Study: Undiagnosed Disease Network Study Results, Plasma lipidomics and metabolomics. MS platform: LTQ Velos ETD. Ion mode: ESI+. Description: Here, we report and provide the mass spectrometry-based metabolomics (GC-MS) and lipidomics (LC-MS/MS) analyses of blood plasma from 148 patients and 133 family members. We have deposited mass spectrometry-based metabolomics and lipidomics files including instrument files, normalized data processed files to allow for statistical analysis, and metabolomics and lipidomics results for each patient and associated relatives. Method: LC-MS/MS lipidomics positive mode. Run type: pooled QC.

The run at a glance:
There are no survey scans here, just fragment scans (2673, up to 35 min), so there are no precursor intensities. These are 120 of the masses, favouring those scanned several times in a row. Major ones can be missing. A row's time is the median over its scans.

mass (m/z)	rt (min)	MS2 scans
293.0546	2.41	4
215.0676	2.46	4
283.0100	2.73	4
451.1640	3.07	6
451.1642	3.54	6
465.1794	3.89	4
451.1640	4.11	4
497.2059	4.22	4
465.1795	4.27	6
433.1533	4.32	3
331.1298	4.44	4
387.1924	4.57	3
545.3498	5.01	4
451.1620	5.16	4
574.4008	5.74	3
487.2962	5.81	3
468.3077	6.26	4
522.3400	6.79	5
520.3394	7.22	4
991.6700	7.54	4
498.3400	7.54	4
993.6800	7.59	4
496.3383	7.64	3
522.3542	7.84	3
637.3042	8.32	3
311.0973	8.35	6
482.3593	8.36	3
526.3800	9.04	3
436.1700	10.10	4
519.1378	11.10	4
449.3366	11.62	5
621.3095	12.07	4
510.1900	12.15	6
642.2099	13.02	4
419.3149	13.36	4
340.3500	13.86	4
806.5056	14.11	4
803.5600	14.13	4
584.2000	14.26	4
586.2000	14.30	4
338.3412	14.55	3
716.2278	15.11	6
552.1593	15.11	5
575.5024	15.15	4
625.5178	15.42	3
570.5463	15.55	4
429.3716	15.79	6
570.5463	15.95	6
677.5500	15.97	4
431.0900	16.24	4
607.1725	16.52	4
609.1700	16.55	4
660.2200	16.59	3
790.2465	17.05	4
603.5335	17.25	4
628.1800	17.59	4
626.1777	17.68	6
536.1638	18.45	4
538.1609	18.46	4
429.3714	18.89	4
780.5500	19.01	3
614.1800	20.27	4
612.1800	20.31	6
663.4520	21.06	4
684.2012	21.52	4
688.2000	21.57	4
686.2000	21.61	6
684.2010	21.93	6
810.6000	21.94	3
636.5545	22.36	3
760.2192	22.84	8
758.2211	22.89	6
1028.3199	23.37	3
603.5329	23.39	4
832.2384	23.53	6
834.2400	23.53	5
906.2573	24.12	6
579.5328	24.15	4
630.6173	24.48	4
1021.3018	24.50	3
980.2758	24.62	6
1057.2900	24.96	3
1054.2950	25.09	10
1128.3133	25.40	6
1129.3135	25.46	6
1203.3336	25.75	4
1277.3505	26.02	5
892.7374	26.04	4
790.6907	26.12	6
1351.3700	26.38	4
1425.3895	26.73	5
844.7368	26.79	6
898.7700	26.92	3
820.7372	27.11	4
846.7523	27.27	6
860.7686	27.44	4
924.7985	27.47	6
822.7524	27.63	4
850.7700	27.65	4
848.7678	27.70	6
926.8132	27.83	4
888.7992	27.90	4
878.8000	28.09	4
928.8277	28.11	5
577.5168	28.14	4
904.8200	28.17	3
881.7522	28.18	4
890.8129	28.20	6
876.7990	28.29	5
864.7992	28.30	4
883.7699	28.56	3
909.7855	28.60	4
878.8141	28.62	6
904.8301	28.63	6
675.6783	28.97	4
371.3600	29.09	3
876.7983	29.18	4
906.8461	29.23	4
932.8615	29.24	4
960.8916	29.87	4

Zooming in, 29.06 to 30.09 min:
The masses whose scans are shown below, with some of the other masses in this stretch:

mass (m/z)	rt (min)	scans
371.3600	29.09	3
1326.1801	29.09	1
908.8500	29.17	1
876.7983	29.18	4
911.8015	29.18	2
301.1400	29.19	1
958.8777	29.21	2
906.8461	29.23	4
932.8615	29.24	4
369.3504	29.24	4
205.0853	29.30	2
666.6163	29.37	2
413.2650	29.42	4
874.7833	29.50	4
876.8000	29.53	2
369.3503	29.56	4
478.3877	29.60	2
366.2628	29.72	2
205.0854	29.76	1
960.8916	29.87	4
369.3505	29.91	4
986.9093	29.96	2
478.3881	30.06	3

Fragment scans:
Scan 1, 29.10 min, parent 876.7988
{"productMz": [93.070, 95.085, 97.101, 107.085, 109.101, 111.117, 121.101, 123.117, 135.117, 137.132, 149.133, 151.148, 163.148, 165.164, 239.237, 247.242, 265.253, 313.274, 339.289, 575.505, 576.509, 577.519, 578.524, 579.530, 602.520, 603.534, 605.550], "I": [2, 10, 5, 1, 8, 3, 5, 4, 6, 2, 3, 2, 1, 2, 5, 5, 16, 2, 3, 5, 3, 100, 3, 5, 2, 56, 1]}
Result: [M+NH4]+ of TG 52:2, C55H102O6 (rule-based lipid annotation).
Assigned peaks: 95.085 C7H11+ | 97.101 C7H13+ | 109.101 C8H13+ | 121.101 C9H13+ | 135.117 C10H15+ | 239.237 C16H31O+ | 247.242 C18H31+ | 265.253 C18H33O+ | 575.505 C37H67O4+ | 577.519 C37H69O4+ | 603.534 C39H71O4+

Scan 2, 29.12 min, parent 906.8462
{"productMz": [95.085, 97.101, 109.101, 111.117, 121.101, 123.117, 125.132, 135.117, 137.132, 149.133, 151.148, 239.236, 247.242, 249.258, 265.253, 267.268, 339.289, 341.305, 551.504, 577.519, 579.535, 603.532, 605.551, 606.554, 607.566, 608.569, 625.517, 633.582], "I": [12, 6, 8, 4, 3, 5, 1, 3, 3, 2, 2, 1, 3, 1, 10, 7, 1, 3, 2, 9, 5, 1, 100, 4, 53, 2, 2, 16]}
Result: [M+NH4]+ of TG 54:1, C57H108O6 (rule-based lipid annotation).
Assigned peaks: 95.085 C7H11+ | 97.101 C7H13+ | 109.101 C8H13+ | 123.117 C9H15+ | 265.253 C18H33O+ | 267.268 C18H35O+ | 577.519 C37H69O4+ | 579.535 C37H71O4+ | 605.551 C39H73O4+ | 607.566 C39H75O4+ | 633.582 C41H77O4+

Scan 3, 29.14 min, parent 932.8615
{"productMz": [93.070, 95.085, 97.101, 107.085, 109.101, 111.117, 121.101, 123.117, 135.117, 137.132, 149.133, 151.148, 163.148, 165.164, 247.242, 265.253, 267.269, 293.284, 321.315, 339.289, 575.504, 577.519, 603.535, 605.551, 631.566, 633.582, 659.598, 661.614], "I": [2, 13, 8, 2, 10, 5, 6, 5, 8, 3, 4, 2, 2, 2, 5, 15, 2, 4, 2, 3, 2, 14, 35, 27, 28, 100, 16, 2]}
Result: Level 3: TG 56:2 | C59H110O6 | [M+NH4]+.
Assigned peaks: 95.085 C7H11+ | 97.101 C7H13+ | 109.101 C8H13+ | 111.117 C8H15+ | 121.101 C9H13+ | 123.117 C9H15+ | 135.117 C10H15+ | 149.133 C11H17+ | 247.242 C18H31+ | 265.253 C18H33O+ | 577.519 C37H69O4+ | 603.535 C39H71O4+ | 605.551 C39H73O4+ | 631.566 C41H75O4+ | 633.582 C41H77O4+ | 659.598 C43H79O4+

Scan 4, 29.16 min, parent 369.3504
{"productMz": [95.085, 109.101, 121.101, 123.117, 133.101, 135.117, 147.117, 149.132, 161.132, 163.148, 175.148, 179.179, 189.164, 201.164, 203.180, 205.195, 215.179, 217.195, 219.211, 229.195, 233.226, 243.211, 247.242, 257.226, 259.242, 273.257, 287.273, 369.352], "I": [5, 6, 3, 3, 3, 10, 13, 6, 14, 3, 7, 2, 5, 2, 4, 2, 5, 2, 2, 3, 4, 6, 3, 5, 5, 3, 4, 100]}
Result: The ion is C27H45+. Likely class: Steroids and steroid derivatives.
Assigned peaks: 95.085 C7H11+ | 109.101 C8H13+ | 121.101 C9H13+ | 123.117 C9H15+ | 133.101 C10H13+ | 135.117 C10H15+ | 147.117 C11H15+ | 149.132 C11H17+ | 161.132 C12H17+ | 163.148 C12H19+ | 175.148 C13H19+ | 179.179 C13H23+ | 189.164 C14H21+ | 201.164 C15H21+ | 203.180 C15H23+ | 205.195 C15H25+ | 215.179 C16H23+ | 217.195 C16H25+ | 219.211 C16H27+ | 229.195 C17H25+ | 233.226 C17H29+ | 243.211 C18H27+ | 247.242 C18H31+ | 257.226 C19H29+ | 259.242 C19H31+ | 273.257 C20H33+ (C7H12 lost) | 287.273 C21H35+ (C6H10 lost) | 369.352 C27H45+ precursor

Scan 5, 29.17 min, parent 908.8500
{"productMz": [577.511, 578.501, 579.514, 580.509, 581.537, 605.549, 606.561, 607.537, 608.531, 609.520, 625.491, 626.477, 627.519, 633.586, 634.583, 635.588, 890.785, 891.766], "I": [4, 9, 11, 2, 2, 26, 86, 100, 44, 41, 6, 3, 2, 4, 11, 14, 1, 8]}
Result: Ion formula probably C57H112NO6+. The selected precursor is its M+2 isotope peak.

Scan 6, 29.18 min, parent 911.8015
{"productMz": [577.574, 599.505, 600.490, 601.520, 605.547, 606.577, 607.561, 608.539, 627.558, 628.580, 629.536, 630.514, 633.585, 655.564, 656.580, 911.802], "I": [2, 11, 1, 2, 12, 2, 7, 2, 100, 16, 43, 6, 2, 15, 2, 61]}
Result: Comes out with scan 2, and together they fit one molecule, C57H108O6, as [M+NH4]+ there and [M+Na]+ here. The ion is then C57H108NaO6+.

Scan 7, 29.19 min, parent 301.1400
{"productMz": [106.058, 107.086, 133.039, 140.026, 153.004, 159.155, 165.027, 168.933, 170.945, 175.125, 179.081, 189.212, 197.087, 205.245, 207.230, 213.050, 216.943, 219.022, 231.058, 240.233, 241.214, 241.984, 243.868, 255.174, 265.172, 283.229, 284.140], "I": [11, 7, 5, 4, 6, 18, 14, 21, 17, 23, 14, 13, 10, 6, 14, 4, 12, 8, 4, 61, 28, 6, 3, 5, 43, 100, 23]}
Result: Ion formula probably C16H22NaO4+. This scan alone may not settle the call.

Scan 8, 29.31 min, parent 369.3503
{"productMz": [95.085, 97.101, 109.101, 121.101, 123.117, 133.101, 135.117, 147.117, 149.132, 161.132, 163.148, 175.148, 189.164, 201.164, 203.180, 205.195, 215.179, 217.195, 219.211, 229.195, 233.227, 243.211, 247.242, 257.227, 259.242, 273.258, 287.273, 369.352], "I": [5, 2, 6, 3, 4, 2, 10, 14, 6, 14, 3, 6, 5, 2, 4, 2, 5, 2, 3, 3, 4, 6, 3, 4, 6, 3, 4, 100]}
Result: The ion is C27H45+. Likely class: Steroids and steroid derivatives.
Assigned peaks: 95.085 C7H11+ | 97.101 C7H13+ | 109.101 C8H13+ | 121.101 C9H13+ | 123.117 C9H15+ | 133.101 C10H13+ | 135.117 C10H15+ | 147.117 C11H15+ | 149.132 C11H17+ | 161.132 C12H17+ | 163.148 C12H19+ | 175.148 C13H19+ | 189.164 C14H21+ | 201.164 C15H21+ | 203.180 C15H23+ | 205.195 C15H25+ | 215.179 C16H23+ | 217.195 C16H25+ | 219.211 C16H27+ | 229.195 C17H25+ | 233.227 C17H29+ | 243.211 C18H27+ | 247.242 C18H31+ | 257.227 C19H29+ | 259.242 C19H31+ | 273.258 C20H33+ (C7H12 lost) | 287.273 C21H35+ (C6H10 lost) | 369.352 C27H45+ precursor

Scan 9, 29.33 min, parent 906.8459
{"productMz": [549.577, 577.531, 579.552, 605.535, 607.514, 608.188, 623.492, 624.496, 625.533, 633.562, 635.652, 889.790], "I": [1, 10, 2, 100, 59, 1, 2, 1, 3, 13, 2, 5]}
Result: The ion is C57H112NO6+. Likely class: Glycerolipids.
Assigned peaks: 605.535 C38H71NO4+• | 607.514 C37H69NO5+•

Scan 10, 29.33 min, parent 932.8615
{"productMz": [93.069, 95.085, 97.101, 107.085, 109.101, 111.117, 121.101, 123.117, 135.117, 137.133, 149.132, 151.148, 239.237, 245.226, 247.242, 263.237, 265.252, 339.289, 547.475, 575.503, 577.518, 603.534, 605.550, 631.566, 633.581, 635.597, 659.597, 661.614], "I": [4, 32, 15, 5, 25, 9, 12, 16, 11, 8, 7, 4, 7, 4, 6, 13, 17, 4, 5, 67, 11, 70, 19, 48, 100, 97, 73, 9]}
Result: Lipid: TG 56:2 (C59H110O6, [M+NH4]+).
Assigned peaks: 93.069 C7H9+ | 95.085 C7H11+ | 97.101 C7H13+ | 107.085 C8H11+ | 109.101 C8H13+ | 111.117 C8H15+ | 121.101 C9H13+ | 123.117 C9H15+ | 135.117 C10H15+ | 137.133 C10H17+ | 149.132 C11H17+ | 151.148 C11H19+ | 239.237 C16H31O+ | 245.226 C18H29+ | 247.242 C18H31+ | 263.237 C18H31O+ | 265.252 C18H33O+ | 339.289 C21H39O3+ | 575.503 C37H67O4+ | 577.518 C37H69O4+ | 603.534 C39H71O4+ | 605.550 C39H73O4+ | 631.566 C41H75O4+ | 633.581 C41H77O4+ | 635.597 C41H79O4+ | 659.597 C43H79O4+ | 661.614 C43H81O4+

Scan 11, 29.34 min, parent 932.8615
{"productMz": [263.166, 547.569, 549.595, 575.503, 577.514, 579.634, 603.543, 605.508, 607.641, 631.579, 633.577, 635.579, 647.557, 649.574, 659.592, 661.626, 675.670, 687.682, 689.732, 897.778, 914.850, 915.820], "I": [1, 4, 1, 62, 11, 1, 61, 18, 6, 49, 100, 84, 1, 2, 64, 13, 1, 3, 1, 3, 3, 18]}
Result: The ion is C59H114NO6+.

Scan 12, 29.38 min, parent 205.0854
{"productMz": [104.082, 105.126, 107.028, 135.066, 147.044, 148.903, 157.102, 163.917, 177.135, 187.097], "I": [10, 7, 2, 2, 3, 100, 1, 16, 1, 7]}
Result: Ion formula probably C12H13O3+. This scan alone may not settle the call. Much of the strong signal is not assigned to this ion.

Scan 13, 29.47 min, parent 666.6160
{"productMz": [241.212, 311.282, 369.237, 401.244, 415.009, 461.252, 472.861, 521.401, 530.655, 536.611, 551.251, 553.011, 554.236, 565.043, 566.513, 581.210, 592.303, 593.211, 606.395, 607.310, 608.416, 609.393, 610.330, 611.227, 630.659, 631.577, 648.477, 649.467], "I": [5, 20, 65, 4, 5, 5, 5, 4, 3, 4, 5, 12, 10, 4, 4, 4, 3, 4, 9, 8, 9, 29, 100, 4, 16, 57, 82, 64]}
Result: Ion formula probably C45H80NO2+. This scan alone may not settle the call. Much of the strong signal is not assigned to this ion.

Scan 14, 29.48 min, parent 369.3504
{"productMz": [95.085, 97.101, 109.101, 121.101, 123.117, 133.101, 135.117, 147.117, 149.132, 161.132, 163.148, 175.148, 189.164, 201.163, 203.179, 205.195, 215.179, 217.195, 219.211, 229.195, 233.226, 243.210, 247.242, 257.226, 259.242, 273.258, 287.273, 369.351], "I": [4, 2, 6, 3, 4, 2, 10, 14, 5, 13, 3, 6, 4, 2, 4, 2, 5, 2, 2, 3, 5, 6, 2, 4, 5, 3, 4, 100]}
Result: The ion is C27H45+. Likely class: Steroids and steroid derivatives.
Assigned peaks: 95.085 C7H11+ | 97.101 C7H13+ | 109.101 C8H13+ | 121.101 C9H13+ | 123.117 C9H15+ | 133.101 C10H13+ | 135.117 C10H15+ | 147.117 C11H15+ | 149.132 C11H17+ | 161.132 C12H17+ | 163.148 C12H19+ | 175.148 C13H19+ | 189.164 C14H21+ | 201.163 C15H21+ | 203.179 C15H23+ | 205.195 C15H25+ | 215.179 C16H23+ | 217.195 C16H25+ | 219.211 C16H27+ | 229.195 C17H25+ | 233.226 C17H29+ | 243.210 C18H27+ | 247.242 C18H31+ | 257.226 C19H29+ | 259.242 C19H31+ | 273.258 C20H33+ (C7H12 lost) | 287.273 C21H35+ (C6H10 lost) | 369.351 C27H45+ precursor

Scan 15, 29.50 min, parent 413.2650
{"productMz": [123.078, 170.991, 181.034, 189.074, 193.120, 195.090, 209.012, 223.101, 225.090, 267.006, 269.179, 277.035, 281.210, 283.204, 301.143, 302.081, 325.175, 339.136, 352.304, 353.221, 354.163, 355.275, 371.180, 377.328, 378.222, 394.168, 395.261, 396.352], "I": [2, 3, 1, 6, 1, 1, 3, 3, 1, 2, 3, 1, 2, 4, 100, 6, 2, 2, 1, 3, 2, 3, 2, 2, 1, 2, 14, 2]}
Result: Ion formula probably C24H38NaO4+.

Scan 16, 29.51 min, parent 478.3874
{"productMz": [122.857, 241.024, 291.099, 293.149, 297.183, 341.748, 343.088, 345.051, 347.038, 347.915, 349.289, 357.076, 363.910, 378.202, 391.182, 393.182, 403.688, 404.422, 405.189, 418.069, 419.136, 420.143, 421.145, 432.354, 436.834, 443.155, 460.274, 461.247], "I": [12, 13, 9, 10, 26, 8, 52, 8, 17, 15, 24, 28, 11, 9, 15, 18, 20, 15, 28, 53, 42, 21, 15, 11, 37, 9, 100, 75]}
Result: Ion formula probably C29H52NO4+. Much of the strong signal is not assigned to this ion.

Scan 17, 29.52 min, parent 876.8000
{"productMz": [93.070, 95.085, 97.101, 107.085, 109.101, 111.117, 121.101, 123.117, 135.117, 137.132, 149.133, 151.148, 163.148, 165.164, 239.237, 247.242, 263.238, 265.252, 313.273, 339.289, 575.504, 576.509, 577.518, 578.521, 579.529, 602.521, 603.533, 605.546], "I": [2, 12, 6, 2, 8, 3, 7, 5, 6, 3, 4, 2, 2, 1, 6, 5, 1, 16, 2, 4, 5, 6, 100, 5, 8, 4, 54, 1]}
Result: Level 3: TG 52:2 | C55H102O6 | [M+NH4]+. Only the total of carbons and double bonds is known.
Assigned peaks: 95.085 C7H11+ | 97.101 C7H13+ | 109.101 C8H13+ | 121.101 C9H13+ | 123.117 C9H15+ | 135.117 C10H15+ | 239.237 C16H31O+ | 247.242 C18H31+ | 265.252 C18H33O+ | 575.504 C37H67O4+ | 577.518 C37H69O4+ | 603.533 C39H71O4+

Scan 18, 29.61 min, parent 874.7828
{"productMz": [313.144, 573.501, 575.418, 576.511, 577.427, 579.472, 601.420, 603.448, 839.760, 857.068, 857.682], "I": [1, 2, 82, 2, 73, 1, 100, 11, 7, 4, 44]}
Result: Ion formula probably C55H104NO6+. This scan alone may not settle the call. Much of the strong signal is not assigned to this ion.

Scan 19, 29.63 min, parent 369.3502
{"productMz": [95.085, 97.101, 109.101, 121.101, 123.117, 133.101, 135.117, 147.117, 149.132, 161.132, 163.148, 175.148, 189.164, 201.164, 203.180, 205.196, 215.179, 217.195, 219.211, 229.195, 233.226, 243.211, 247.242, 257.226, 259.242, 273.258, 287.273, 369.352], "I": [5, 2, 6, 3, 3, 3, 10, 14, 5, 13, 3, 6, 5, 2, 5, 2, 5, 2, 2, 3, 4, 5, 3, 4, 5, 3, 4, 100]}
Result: The ion is C27H45+. Likely class: Steroids and steroid derivatives.
Assigned peaks: 95.085 C7H11+ | 97.101 C7H13+ | 109.101 C8H13+ | 121.101 C9H13+ | 123.117 C9H15+ | 133.101 C10H13+ | 135.117 C10H15+ | 147.117 C11H15+ | 149.132 C11H17+ | 161.132 C12H17+ | 163.148 C12H19+ | 175.148 C13H19+ | 189.164 C14H21+ | 201.164 C15H21+ | 203.180 C15H23+ | 205.196 C15H25+ | 215.179 C16H23+ | 217.195 C16H25+ | 219.211 C16H27+ | 229.195 C17H25+ | 233.226 C17H29+ | 243.211 C18H27+ | 247.242 C18H31+ | 257.226 C19H29+ | 259.242 C19H31+ | 273.258 C20H33+ (C7H12 lost) | 287.273 C21H35+ (C6H10 lost) | 369.352 C27H45+ precursor

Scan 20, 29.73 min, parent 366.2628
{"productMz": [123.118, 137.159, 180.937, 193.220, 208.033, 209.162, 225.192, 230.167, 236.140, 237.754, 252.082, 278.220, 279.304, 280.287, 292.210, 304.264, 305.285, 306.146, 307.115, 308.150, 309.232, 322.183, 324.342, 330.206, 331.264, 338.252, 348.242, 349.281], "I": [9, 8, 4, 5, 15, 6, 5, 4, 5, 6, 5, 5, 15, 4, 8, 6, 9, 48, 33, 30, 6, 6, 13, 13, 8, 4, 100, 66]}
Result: Ion formula probably C21H36NO4+. Much of the strong signal is not assigned to this ion.

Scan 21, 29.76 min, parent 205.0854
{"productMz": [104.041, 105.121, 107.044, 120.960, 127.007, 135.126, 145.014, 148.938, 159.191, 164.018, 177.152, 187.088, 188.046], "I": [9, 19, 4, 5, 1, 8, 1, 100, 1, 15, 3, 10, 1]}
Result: Ion formula probably C12H13O3+. This scan alone may not settle the call. Much of the strong signal is not assigned to this ion.

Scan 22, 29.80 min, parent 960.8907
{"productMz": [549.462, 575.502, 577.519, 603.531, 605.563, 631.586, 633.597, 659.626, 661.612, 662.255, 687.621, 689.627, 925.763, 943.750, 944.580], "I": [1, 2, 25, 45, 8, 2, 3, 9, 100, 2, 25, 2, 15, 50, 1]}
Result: [M+NH4]+ of TG 58:2, C61H114O6 (rule-based lipid annotation). Sum composition; the individual chains are not resolved.
Assigned peaks: 577.519 C37H69O4+ | 661.612 C43H81O4+

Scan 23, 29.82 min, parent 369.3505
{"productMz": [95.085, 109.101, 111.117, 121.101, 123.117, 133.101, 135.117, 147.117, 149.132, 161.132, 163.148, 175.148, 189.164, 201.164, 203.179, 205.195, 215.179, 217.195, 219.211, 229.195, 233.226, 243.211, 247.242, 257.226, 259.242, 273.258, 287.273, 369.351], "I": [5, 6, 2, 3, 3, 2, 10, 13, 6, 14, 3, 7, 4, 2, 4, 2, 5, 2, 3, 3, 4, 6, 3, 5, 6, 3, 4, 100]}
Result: The ion is C27H45+. Likely class: Steroids and steroid derivatives.
Assigned peaks: 95.085 C7H11+ | 109.101 C8H13+ | 111.117 C8H15+ | 121.101 C9H13+ | 123.117 C9H15+ | 133.101 C10H13+ | 135.117 C10H15+ | 147.117 C11H15+ | 149.132 C11H17+ | 161.132 C12H17+ | 163.148 C12H19+ | 175.148 C13H19+ | 189.164 C14H21+ | 201.164 C15H21+ | 203.179 C15H23+ | 205.195 C15H25+ | 215.179 C16H23+ | 217.195 C16H25+ | 219.211 C16H27+ | 229.195 C17H25+ | 233.226 C17H29+ | 243.211 C18H27+ | 247.242 C18H31+ | 257.226 C19H29+ | 259.242 C19H31+ | 273.258 C20H33+ (C7H12 lost) | 287.273 C21H35+ (C6H10 lost) | 369.351 C27H45+ precursor

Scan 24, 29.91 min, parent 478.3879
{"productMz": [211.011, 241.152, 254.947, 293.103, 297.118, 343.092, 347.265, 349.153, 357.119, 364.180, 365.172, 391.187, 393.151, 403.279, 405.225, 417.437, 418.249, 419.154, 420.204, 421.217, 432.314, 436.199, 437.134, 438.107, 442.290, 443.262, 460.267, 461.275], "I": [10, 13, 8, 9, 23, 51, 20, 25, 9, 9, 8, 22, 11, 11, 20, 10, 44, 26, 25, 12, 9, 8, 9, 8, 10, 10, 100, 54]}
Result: Ion formula probably C29H52NO4+. Much of the strong signal is not assigned to this ion.

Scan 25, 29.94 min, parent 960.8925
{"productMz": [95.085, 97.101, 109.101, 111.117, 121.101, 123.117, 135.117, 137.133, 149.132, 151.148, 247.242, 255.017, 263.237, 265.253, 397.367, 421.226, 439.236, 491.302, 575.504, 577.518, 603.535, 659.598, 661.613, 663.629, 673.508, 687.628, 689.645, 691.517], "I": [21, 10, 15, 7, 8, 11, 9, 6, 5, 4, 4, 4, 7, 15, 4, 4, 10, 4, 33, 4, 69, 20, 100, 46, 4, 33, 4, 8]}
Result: triacylglycerol; TG 58:2; C61H114O6; [M+NH4]+.
Assigned peaks: 95.085 C7H11+ | 97.101 C7H13+ | 109.101 C8H13+ | 111.117 C8H15+ | 121.101 C9H13+ | 123.117 C9H15+ | 135.117 C10H15+ | 137.133 C10H17+ | 149.132 C11H17+ | 151.148 C11H19+ | 247.242 C18H31+ | 263.237 C18H31O+ | 265.253 C18H33O+ | 575.504 C37H67O4+ | 603.535 C39H71O4+ | 659.598 C43H79O4+ | 661.613 C43H81O4+ | 663.629 C43H83O4+ | 687.628 C45H83O4+ | 689.645 C45H85O4+

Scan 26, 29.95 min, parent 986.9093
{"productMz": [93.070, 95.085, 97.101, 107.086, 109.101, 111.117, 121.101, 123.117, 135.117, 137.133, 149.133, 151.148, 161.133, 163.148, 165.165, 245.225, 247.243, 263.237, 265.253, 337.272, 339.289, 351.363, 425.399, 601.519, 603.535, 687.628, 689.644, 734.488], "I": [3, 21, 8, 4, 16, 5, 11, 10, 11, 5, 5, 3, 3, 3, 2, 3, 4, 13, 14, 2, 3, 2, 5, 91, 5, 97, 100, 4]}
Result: Level 3: TG 60:3 | C63H116O6 | [M+NH4]+.
Assigned peaks: 95.085 C7H11+ | 97.101 C7H13+ | 107.086 C8H11+ | 109.101 C8H13+ | 111.117 C8H15+ | 121.101 C9H13+ | 123.117 C9H15+ | 135.117 C10H15+ | 137.133 C10H17+ | 149.133 C11H17+ | 247.243 C18H31+ | 263.237 C18H31O+ | 265.253 C18H33O+ | 425.399 C27H53O3+ | 601.519 C39H69O4+ | 603.535 C39H71O4+ | 687.628 C45H83O4+ | 689.644 C45H85O4+

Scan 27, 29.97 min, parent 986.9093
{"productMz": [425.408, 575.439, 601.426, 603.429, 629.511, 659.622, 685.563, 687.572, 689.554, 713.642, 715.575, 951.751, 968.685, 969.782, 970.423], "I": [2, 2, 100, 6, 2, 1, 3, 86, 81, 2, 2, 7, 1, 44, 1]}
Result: Ion formula probably C63H120NO6+. Much of the strong signal is not assigned to this ion.

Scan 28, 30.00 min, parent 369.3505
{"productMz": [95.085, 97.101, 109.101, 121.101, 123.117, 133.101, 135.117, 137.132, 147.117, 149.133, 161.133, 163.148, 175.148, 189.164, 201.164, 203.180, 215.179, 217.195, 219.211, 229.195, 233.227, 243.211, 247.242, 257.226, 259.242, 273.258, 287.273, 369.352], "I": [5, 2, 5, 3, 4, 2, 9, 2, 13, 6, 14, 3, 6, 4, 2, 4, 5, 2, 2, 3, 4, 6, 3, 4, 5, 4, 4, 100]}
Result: The ion is C27H45+. Likely class: Steroids and steroid derivatives.
Assigned peaks: 95.085 C7H11+ | 97.101 C7H13+ | 109.101 C8H13+ | 121.101 C9H13+ | 123.117 C9H15+ | 133.101 C10H13+ | 135.117 C10H15+ | 137.132 C10H17+ | 147.117 C11H15+ | 149.133 C11H17+ | 161.133 C12H17+ | 163.148 C12H19+ | 175.148 C13H19+ | 189.164 C14H21+ | 201.164 C15H21+ | 203.180 C15H23+ | 215.179 C16H23+ | 217.195 C16H25+ | 219.211 C16H27+ | 229.195 C17H25+ | 233.227 C17H29+ | 243.211 C18H27+ | 247.242 C18H31+ | 257.226 C19H29+ | 259.242 C19H31+ | 273.258 C20H33+ (C7H12 lost) | 287.273 C21H35+ (C6H10 lost) | 369.352 C27H45+ precursor

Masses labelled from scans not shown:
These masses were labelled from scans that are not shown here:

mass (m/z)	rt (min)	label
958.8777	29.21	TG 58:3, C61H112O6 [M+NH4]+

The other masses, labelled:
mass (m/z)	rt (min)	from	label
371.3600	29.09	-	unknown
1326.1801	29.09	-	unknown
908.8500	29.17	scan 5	perhaps an isotope peak of C57H112NO6+
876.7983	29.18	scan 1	TG 52:2, C55H102O6 [M+NH4]+
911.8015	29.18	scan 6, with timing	probably [M+Na]+ of the molecule that gives 906.8461 (TG 54:1)
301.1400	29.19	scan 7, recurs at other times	tentatively C16H22NaO4+ (perhaps background, or a peak's tail)
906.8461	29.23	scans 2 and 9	TG 54:1, C57H108O6 [M+NH4]+
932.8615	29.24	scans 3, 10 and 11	TG 56:2, C59H110O6 [M+NH4]+
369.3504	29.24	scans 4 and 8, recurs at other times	C27H45+ (perhaps background, or a peak's tail)
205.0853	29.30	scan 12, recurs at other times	tentatively C12H13O3+ (the spectrum may be mixed) (perhaps background, or a peak's tail)
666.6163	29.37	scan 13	tentatively C45H80NO2+ (the spectrum may be mixed)
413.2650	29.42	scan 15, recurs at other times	tentatively C24H38NaO4+ (perhaps background, or a peak's tail)
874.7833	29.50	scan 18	tentatively C55H104NO6+ (the spectrum may be mixed)
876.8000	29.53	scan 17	TG 52:2, C55H102O6 [M+NH4]+
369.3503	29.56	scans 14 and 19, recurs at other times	C27H45+ (perhaps background, or a peak's tail)
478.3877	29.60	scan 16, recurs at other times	tentatively C29H52NO4+ (the spectrum may be mixed) (perhaps background, or a peak's tail)
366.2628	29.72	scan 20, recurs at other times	tentatively C21H36NO4+ (the spectrum may be mixed) (perhaps background, or a peak's tail)
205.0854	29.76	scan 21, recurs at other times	tentatively C12H13O3+ (the spectrum may be mixed) (perhaps background, or a peak's tail)
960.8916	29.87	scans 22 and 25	TG 58:2, C61H114O6 [M+NH4]+
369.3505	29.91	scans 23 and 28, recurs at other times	C27H45+ (perhaps background, or a peak's tail)
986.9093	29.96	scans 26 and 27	TG 60:3, C63H116O6 [M+NH4]+
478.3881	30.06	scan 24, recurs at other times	tentatively C29H52NO4+ (the spectrum may be mixed) (perhaps background, or a peak's tail)

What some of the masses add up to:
- At 29.23 min, 2 masses probably come from one molecule, TG 54:1 (C57H108O6): 906.8461 [M+NH4]+ and 911.8015 [M+Na]+.